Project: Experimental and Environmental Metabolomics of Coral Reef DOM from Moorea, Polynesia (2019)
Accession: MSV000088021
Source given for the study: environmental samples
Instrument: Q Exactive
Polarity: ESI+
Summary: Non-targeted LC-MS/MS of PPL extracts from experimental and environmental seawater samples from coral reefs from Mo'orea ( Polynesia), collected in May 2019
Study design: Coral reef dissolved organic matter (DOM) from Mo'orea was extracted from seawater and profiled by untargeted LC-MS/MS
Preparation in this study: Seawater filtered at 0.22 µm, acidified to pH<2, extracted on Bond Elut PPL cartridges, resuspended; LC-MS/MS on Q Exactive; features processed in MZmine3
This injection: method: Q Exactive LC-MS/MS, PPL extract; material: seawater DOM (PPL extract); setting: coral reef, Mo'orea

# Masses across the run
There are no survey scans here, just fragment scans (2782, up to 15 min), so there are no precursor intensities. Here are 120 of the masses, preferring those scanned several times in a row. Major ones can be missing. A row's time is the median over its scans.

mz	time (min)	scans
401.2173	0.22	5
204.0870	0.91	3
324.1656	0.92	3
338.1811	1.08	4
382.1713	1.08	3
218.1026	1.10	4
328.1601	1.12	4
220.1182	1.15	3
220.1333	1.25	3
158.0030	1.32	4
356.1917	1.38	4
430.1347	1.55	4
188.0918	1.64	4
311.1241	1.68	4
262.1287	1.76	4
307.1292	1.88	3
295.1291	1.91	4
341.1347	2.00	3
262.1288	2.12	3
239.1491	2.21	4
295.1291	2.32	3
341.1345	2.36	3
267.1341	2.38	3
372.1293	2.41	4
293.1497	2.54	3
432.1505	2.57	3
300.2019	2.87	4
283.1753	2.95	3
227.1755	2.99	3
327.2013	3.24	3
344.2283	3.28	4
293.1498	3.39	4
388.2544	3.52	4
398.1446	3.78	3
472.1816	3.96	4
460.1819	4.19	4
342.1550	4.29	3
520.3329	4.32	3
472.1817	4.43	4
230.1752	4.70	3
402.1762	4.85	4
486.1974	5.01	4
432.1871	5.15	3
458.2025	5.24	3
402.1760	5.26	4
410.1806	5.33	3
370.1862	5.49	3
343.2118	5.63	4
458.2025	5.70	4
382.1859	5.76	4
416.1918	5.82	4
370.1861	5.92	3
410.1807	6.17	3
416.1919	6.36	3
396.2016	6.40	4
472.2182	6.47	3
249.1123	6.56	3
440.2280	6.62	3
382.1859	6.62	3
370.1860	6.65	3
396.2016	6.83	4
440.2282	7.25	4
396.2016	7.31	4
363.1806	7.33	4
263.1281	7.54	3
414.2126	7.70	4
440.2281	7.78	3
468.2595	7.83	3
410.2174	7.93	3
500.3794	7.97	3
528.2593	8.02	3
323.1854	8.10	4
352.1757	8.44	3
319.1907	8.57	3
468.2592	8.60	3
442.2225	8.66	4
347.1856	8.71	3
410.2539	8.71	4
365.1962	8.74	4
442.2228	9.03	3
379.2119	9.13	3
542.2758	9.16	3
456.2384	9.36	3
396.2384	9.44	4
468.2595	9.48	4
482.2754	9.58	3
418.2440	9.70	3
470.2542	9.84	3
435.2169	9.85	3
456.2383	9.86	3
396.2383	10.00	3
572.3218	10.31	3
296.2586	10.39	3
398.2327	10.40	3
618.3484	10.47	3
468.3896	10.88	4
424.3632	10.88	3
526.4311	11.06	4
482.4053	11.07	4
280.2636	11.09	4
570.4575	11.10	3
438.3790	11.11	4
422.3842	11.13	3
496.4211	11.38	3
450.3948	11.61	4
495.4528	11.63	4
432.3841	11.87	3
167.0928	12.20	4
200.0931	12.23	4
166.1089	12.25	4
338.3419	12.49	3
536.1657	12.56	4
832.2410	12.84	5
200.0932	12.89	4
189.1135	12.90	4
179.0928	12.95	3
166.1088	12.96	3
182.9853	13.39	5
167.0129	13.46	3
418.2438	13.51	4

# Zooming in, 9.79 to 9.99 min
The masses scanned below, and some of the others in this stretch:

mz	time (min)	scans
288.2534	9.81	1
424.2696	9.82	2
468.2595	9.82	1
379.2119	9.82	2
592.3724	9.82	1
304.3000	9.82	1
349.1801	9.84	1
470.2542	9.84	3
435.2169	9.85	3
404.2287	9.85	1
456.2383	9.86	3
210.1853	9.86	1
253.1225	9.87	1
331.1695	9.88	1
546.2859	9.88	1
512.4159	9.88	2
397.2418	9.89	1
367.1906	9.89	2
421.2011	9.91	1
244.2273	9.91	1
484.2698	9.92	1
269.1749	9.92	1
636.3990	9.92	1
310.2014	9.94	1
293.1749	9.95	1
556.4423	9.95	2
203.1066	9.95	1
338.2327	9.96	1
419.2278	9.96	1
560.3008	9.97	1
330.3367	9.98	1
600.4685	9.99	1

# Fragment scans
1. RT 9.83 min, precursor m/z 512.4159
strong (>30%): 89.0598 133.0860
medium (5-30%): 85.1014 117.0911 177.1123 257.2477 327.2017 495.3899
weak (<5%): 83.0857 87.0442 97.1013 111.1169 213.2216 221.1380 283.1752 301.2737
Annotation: [M+NH4]+ of C26H54O8; probably Dodecylheptaglycol, CCCCCCCCCCCCOCCOCCOCCOCCOCCOCCOCCO or a near isomer. Likely class: Organooxygen compounds.
Peak formulas, by exact mass:
- 85.1014 C6H13+
- 87.0442 C4H7O2+
- 89.0598 C4H9O2+
- 97.1013 C7H13+
- 117.0911 C6H13O2+
- 133.0860 C6H13O3+
- 177.1123 C8H17O4+
- 257.2477 C16H33O2+
- 327.2017 C14H31O8+
- 495.3899 C26H55O8+

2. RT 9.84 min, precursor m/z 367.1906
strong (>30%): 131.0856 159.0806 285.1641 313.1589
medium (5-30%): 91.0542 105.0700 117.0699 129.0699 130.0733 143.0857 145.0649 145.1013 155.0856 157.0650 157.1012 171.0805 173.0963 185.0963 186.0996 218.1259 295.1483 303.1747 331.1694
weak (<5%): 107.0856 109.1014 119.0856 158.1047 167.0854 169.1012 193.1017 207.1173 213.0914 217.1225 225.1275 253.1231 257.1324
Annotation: Ion C23H27O4+, likely [M+H]+ of C23H26O4; structure open.
Peak formulas, by exact mass:
- 91.0542 C7H7+
- 105.0700 C8H9+
- 117.0699 C9H9+
- 129.0699 C10H9+
- 131.0856 C10H11+
- 143.0857 C11H11+
- 145.0649 C10H9O+
- 145.1013 C11H13+
- 155.0856 C12H11+
- 157.0650 C11H9O+
- 157.1012 C12H13+
- 159.0806 C11H11O+
- 171.0805 C12H11O+
- 173.0963 C12H13O+
- 185.0963 C13H13O+
- 207.1173 C16H15+
- 213.0914 C14H13O2+
- 217.1225 C14H17O2+
- 225.1275 C16H17O+
- 253.1231 C17H17O2+
- 285.1641 C22H21+
- 295.1483 C23H19+
- 303.1747 C22H23O+
- 313.1589 C23H21O+
- 331.1694 C23H23O2+

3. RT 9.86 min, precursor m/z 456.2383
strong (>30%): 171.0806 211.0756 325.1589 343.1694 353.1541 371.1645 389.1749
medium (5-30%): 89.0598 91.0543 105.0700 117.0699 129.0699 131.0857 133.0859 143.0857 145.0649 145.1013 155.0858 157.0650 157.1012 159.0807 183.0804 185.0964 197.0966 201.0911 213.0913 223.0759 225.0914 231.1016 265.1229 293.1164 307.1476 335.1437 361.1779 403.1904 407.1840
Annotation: Ion C26H34NO6+, likely [M+NH4]+ of C26H30O6; structure open.
Peak formulas, by exact mass:
- 91.0543 C7H7+
- 105.0700 C8H9+
- 117.0699 C9H9+
- 129.0699 C10H9+
- 131.0857 C10H11+
- 143.0857 C11H11+
- 145.0649 C10H9O+
- 145.1013 C11H13+
- 155.0858 C12H11+
- 157.0650 C11H9O+
- 157.1012 C12H13+
- 159.0807 C11H11O+
- 171.0806 C12H11O+
- 183.0804 C13H11O+
- 185.0964 C13H13O+
- 197.0966 C14H13O+
- 201.0911 C13H13O2+
- 211.0756 C14H11O2+
- 213.0913 C14H13O2+
- 223.0759 C15H11O2+
- 225.0914 C15H13O2+
- 231.1016 C14H15O3+
- 265.1229 C18H17O2+
- 307.1476 C24H19+
- 325.1589 C24H21O+
- 343.1694 C24H23O2+
- 353.1541 C25H21O2+
- 371.1645 C25H23O3+
- 389.1749 C25H25O4+
- 403.1904 C26H27O4+

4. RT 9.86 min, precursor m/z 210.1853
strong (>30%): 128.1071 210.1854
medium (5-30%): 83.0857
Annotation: Ion C13H24NO+, likely [M+H]+ of C13H23NO; structure open.
Chance of each structure for C13H23NO [M+H]+:
- N,N-dicyclohexylformamide, O=CN(C1CCCCC1)C1CCCCC1 0.40
- N-cyclohexylcyclohexanecarboxamide, O=C(NC1CCCCC1)C1CCCCC1 0.07
- other 0.53
Peak formulas, by exact mass:
- 83.0857 C6H11+
- 128.1071 C7H14NO+
- 210.1854 precursor

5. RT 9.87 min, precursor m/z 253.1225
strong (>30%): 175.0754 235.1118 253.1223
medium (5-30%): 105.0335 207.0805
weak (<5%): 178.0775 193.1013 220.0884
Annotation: Ion C17H17O2+, likely [M+H]+ of C17H16O2; structure open.
Peak formulas, by exact mass:
- 105.0335 C7H5O+
- 175.0754 C11H11O2+
- 207.0805 C15H11O+
- 235.1118 C17H15O+
- 253.1223 precursor

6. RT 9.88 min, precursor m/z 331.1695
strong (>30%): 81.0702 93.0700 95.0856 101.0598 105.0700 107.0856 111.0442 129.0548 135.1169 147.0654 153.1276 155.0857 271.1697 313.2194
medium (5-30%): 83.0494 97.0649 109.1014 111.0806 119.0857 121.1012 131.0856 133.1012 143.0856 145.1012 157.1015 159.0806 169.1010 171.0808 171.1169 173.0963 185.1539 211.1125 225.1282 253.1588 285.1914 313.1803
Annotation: Elutes with scan 2, and the two masses fit one molecule, C23H26O4, as [M+H]+ there and [M+H-2H2O]+ here. That would make the ion C23H23O2+.
Peak formulas, by exact mass:
- 81.0702 C6H9+
- 83.0494 C5H7O+
- 93.0700 C7H9+
- 95.0856 C7H11+
- 97.0649 C6H9O+
- 101.0598 C5H9O2+
- 105.0700 C8H9+
- 107.0856 C8H11+
- 109.1014 C8H13+
- 111.0442 C6H7O2+
- 111.0806 C7H11O+
- 119.0857 C9H11+
- 121.1012 C9H13+
- 131.0856 C10H11+
- 133.1012 C10H13+
- 135.1169 C10H15+
- 143.0856 C11H11+
- 145.1012 C11H13+
- 155.0857 C12H11+
- 157.1015 C12H13+
- 159.0806 C11H11O+
- 169.1010 C13H13+
- 171.0808 C12H11O+
- 171.1169 C13H15+
- 173.0963 C12H13O+
- 211.1125 C15H15O+
- 225.1282 C16H17O+

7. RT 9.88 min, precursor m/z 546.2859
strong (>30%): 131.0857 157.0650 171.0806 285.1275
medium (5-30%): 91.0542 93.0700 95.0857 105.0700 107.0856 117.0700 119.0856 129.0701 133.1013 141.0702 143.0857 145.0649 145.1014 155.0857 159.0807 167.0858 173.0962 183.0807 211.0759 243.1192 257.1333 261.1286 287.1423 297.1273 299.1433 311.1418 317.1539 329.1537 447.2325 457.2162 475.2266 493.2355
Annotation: Ion C33H40NO6+, likely [M+NH4]+ of C33H36O6; structure open.
Peak formulas, by exact mass:
- 91.0542 C7H7+
- 93.0700 C7H9+
- 95.0857 C7H11+
- 105.0700 C8H9+
- 107.0856 C8H11+
- 117.0700 C9H9+
- 119.0856 C9H11+
- 129.0701 C10H9+
- 131.0857 C10H11+
- 133.1013 C10H13+
- 141.0702 C11H9+
- 143.0857 C11H11+
- 145.0649 C10H9O+
- 145.1014 C11H13+
- 155.0857 C12H11+
- 157.0650 C11H9O+
- 159.0807 C11H11O+
- 167.0858 C13H11+
- 171.0806 C12H11O+
- 173.0962 C12H13O+
- 183.0807 C13H11O+
- 211.0759 C14H11O2+
- 257.1333 C20H17+
- 261.1286 C19H17O+
- 285.1275 C21H17O+
- 297.1273 C22H17O+
- 299.1433 C22H19O+
- 317.1539 C22H21O2+
- 329.1537 C23H21O2+
- 447.2325 C32H31O2+
- 457.2162 C33H29O2+
- 475.2266 C33H31O3+

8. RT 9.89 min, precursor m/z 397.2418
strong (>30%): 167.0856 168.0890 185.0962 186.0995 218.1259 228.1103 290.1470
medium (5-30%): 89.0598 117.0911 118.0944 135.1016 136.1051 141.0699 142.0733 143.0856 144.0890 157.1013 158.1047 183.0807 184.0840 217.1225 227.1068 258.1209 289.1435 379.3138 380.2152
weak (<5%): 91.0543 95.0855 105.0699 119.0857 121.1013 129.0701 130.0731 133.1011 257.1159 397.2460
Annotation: Fragments with one fitting formula: 157.1013 C12H13+, 143.0856 C11H11+, 141.0699 C11H9+, 135.1016 C6H15O3+, 117.0911 C6H13O2+, 89.0598 C4H9O2+.

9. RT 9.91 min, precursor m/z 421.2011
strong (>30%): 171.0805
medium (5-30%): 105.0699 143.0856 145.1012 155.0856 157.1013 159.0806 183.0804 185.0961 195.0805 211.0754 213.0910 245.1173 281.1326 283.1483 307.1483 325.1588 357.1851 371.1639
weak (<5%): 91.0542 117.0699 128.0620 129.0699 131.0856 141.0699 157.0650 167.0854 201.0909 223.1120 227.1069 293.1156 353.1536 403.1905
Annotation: Appears at about the same time as scan 3, and together they fit one molecule, C26H30O6, as [M+NH4]+ there and [M+H-H2O]+ here. The ion is then C26H29O5+.
Peak formulas, by exact mass:
- 91.0542 C7H7+
- 105.0699 C8H9+
- 129.0699 C10H9+
- 141.0699 C11H9+
- 143.0856 C11H11+
- 145.1012 C11H13+
- 155.0856 C12H11+
- 157.1013 C12H13+
- 159.0806 C11H11O+
- 171.0805 C12H11O+
- 183.0804 C13H11O+
- 185.0961 C13H13O+
- 195.0805 C14H11O+
- 211.0754 C14H11O2+
- 213.0910 C14H13O2+
- 245.1173 C15H17O3+
- 283.1483 C22H19+
- 307.1483 C24H19+
- 325.1588 C24H21O+
- 353.1536 C25H21O2+
- 357.1851 C25H25O2+
- 371.1639 C25H23O3+
- 403.1905 C26H27O4+

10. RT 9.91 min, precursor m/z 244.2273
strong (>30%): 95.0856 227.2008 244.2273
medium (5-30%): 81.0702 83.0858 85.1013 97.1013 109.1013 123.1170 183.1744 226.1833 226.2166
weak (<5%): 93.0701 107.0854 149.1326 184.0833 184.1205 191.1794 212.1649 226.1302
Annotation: [M+H]+ of C14H29NO2; a weak lead is N-lauroylethanolamine, CCCCCCCCCCCC(=O)NCCO or something close to it. Likely class: Organonitrogen compounds.
Peak formulas, by exact mass:
- 81.0702 C6H9+
- 83.0858 C6H11+
- 85.1013 C6H13+
- 95.0856 C7H11+
- 97.1013 C7H13+
- 109.1013 C8H13+
- 123.1170 C9H15+
- 183.1744 C12H23O+
- 226.2166 C14H28NO+
- 227.2008 C14H27O2+
- 244.2273 precursor

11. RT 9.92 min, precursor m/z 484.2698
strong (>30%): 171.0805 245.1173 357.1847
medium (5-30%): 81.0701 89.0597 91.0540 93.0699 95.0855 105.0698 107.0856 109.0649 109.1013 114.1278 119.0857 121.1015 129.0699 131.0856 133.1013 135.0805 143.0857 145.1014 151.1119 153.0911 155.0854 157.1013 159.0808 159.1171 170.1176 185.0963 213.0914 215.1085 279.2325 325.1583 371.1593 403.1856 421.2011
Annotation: Ion C28H38NO6+, likely [M+NH4]+ of C28H34O6; structure open.
Peak formulas, by exact mass:
- 81.0701 C6H9+
- 91.0540 C7H7+
- 93.0699 C7H9+
- 95.0855 C7H11+
- 105.0698 C8H9+
- 107.0856 C8H11+
- 109.0649 C7H9O+
- 109.1013 C8H13+
- 119.0857 C9H11+
- 121.1015 C9H13+
- 129.0699 C10H9+
- 131.0856 C10H11+
- 133.1013 C10H13+
- 135.0805 C9H11O+
- 143.0857 C11H11+
- 145.1014 C11H13+
- 151.1119 C10H15O+
- 153.0911 C9H13O2+
- 155.0854 C12H11+
- 157.1013 C12H13+
- 159.0808 C11H11O+
- 159.1171 C12H15+
- 170.1176 C9H16NO2+
- 171.0805 C12H11O+
- 185.0963 C13H13O+
- 213.0914 C14H13O2+
- 245.1173 C15H17O3+
- 279.2325 C18H31O2+
- 357.1847 C25H25O2+
- 421.2011 C26H29O5+

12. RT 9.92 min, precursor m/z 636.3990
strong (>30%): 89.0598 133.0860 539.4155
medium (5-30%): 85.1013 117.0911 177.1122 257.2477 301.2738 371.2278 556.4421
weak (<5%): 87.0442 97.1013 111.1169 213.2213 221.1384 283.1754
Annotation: [M+NH4]+ of C28H58O12S; probably CCCCCCCCCCCCOCCOCCOCCOCCOCCOCCOCCOCCOS(=O)(=O)O or a near isomer. Likely class: Organic sulfuric acids and derivatives.
Peak formulas, by exact mass:
- 85.1013 C6H13+
- 87.0442 C4H7O2+
- 89.0598 C4H9O2+
- 97.1013 C7H13+
- 117.0911 C6H13O2+
- 133.0860 C6H13O3+
- 177.1122 C8H17O4+
- 221.1384 C10H21O5+
- 257.2477 C16H33O2+
- 301.2738 C18H37O3+
- 371.2278 C16H35O9+
- 539.4155 C28H59O9+

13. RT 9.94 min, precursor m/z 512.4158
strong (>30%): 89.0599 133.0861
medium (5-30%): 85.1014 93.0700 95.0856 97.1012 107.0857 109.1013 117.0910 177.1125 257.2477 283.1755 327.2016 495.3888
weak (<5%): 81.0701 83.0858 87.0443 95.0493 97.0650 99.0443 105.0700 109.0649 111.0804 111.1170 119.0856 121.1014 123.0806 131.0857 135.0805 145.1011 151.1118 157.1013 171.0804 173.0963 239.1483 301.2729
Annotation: [M+NH4]+ of C26H54O8; a weak lead is Dodecylheptaglycol, CCCCCCCCCCCCOCCOCCOCCOCCOCCOCCOCCO or something close to it.
Peak formulas, by exact mass:
- 81.0701 C6H9+
- 85.1014 C6H13+
- 87.0443 C4H7O2+
- 89.0599 C4H9O2+
- 93.0700 C7H9+
- 95.0856 C7H11+
- 97.1012 C7H13+
- 105.0700 C8H9+
- 107.0857 C8H11+
- 109.1013 C8H13+
- 111.1170 C8H15+
- 117.0910 C6H13O2+
- 119.0856 C9H11+
- 121.1014 C9H13+
- 133.0861 C6H13O3+
- 135.0805 C9H11O+
- 145.1011 C11H13+
- 177.1125 C8H17O4+
- 257.2477 C16H33O2+
- 283.1755 C12H27O7+
- 327.2016 C14H31O8+
- 495.3888 C26H55O8+

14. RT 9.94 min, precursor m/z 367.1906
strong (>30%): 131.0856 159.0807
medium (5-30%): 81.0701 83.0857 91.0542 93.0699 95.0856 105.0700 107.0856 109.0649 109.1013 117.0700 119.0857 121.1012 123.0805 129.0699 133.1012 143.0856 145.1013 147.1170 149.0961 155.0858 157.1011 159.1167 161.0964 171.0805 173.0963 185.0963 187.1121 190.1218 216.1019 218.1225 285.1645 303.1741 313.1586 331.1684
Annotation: Ion C23H27O4+, likely [M+H]+ of C23H26O4; structure open.
Peak formulas, by exact mass:
- 81.0701 C6H9+
- 83.0857 C6H11+
- 91.0542 C7H7+
- 93.0699 C7H9+
- 95.0856 C7H11+
- 105.0700 C8H9+
- 107.0856 C8H11+
- 109.0649 C7H9O+
- 109.1013 C8H13+
- 117.0700 C9H9+
- 119.0857 C9H11+
- 121.1012 C9H13+
- 123.0805 C8H11O+
- 129.0699 C10H9+
- 131.0856 C10H11+
- 133.1012 C10H13+
- 143.0856 C11H11+
- 145.1013 C11H13+
- 147.1170 C11H15+
- 149.0961 C10H13O+
- 155.0858 C12H11+
- 157.1011 C12H13+
- 159.0807 C11H11O+
- 159.1167 C12H15+
- 161.0964 C11H13O+
- 171.0805 C12H11O+
- 173.0963 C12H13O+
- 185.0963 C13H13O+
- 187.1121 C13H15O+
- 285.1645 C22H21+
- 303.1741 C22H23O+
- 313.1586 C23H21O+

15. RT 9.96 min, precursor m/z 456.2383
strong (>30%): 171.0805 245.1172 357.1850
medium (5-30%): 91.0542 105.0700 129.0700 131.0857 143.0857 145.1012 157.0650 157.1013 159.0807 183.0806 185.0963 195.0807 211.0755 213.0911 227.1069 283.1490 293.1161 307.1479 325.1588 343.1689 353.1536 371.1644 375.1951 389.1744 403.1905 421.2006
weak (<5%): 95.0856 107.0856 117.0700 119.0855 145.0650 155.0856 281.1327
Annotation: Ion C26H34NO6+, likely [M+NH4]+ of C26H30O6; structure open.
Peak formulas, by exact mass:
- 91.0542 C7H7+
- 95.0856 C7H11+
- 105.0700 C8H9+
- 107.0856 C8H11+
- 117.0700 C9H9+
- 119.0855 C9H11+
- 129.0700 C10H9+
- 131.0857 C10H11+
- 143.0857 C11H11+
- 145.0650 C10H9O+
- 145.1012 C11H13+
- 155.0856 C12H11+
- 157.0650 C11H9O+
- 157.1013 C12H13+
- 159.0807 C11H11O+
- 171.0805 C12H11O+
- 183.0806 C13H11O+
- 185.0963 C13H13O+
- 195.0807 C14H11O+
- 211.0755 C14H11O2+
- 213.0911 C14H13O2+
- 227.1069 C15H15O2+
- 245.1172 C15H17O3+
- 307.1479 C24H19+
- 325.1588 C24H21O+
- 343.1689 C24H23O2+
- 353.1536 C25H21O2+
- 357.1850 C25H25O2+
- 371.1644 C25H23O3+
- 375.1951 C25H27O3+
- 389.1744 C25H25O4+
- 403.1905 C26H27O4+
- 421.2006 C26H29O5+

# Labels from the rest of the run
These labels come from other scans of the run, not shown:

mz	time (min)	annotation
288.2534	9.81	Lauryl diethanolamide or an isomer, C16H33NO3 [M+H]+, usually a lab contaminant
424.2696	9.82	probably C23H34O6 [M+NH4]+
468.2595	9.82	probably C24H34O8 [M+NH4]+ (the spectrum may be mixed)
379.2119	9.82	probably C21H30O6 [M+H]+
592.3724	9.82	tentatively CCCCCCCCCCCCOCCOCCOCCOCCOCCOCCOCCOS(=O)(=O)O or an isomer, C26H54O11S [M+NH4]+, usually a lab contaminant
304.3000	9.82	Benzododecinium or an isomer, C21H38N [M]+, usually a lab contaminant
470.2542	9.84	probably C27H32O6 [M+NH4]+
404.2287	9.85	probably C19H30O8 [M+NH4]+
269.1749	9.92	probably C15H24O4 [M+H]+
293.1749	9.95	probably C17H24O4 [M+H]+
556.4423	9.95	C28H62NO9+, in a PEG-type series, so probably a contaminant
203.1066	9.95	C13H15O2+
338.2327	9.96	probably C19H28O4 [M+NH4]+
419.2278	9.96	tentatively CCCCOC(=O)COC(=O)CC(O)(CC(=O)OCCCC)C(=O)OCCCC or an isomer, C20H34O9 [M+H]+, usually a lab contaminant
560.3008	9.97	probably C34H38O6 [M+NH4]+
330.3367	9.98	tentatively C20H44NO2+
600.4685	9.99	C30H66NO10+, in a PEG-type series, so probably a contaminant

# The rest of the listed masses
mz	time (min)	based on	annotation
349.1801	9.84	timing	probably [M+H-H2O]+ of the molecule that gives 367.1906 (C23H26O4)
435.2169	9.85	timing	probably [M+H-H2O]+ of the molecule that gives 470.2542 (C27H32O6)
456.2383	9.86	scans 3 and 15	probably C26H30O6 [M+NH4]+
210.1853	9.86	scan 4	probably C13H23NO [M+H]+
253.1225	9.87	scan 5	probably C17H16O2 [M+H]+
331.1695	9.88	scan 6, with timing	probably [M+H-2H2O]+ of the molecule that gives 367.1906 (C23H26O4)
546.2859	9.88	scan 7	probably C33H36O6 [M+NH4]+
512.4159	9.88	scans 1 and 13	likely Dodecylheptaglycol or an isomer, C26H54O8 [M+NH4]+, usually a lab contaminant
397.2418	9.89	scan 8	unknown
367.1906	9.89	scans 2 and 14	probably C23H26O4 [M+H]+
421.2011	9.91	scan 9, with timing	probably [M+H-H2O]+ of the molecule that gives 456.2383 (C26H30O6)
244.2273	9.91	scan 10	tentatively N-lauroylethanolamine or an isomer, C14H29NO2 [M+H]+
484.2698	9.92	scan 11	probably C28H34O6 [M+NH4]+
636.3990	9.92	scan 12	likely CCCCCCCCCCCCOCCOCCOCCOCCOCCOCCOCCOCCOS(=O)(=O)O or an isomer, C28H58O12S [M+NH4]+, usually a lab contaminant
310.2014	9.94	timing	probably [M+NH4]+ of the molecule that gives 293.1749 (C17H24O4)

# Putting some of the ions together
- At 9.84 min, 2 masses probably come from one molecule, C27H32O6: 470.2542 [M+NH4]+ and 435.2169 [M+H-H2O]+.
- At 9.86 min, 2 masses probably come from one molecule, C26H30O6: 456.2383 [M+NH4]+ and 421.2011 [M+H-H2O]+.
- At 9.89 min, 3 masses probably come from one molecule, C23H26O4: 367.1906 [M+H]+, 349.1801 [M+H-H2O]+ and 331.1695 [M+H-2H2O]+.
- At 9.95 min, 2 masses probably come from one molecule, C17H24O4: 293.1749 [M+H]+ and 310.2014 [M+NH4]+.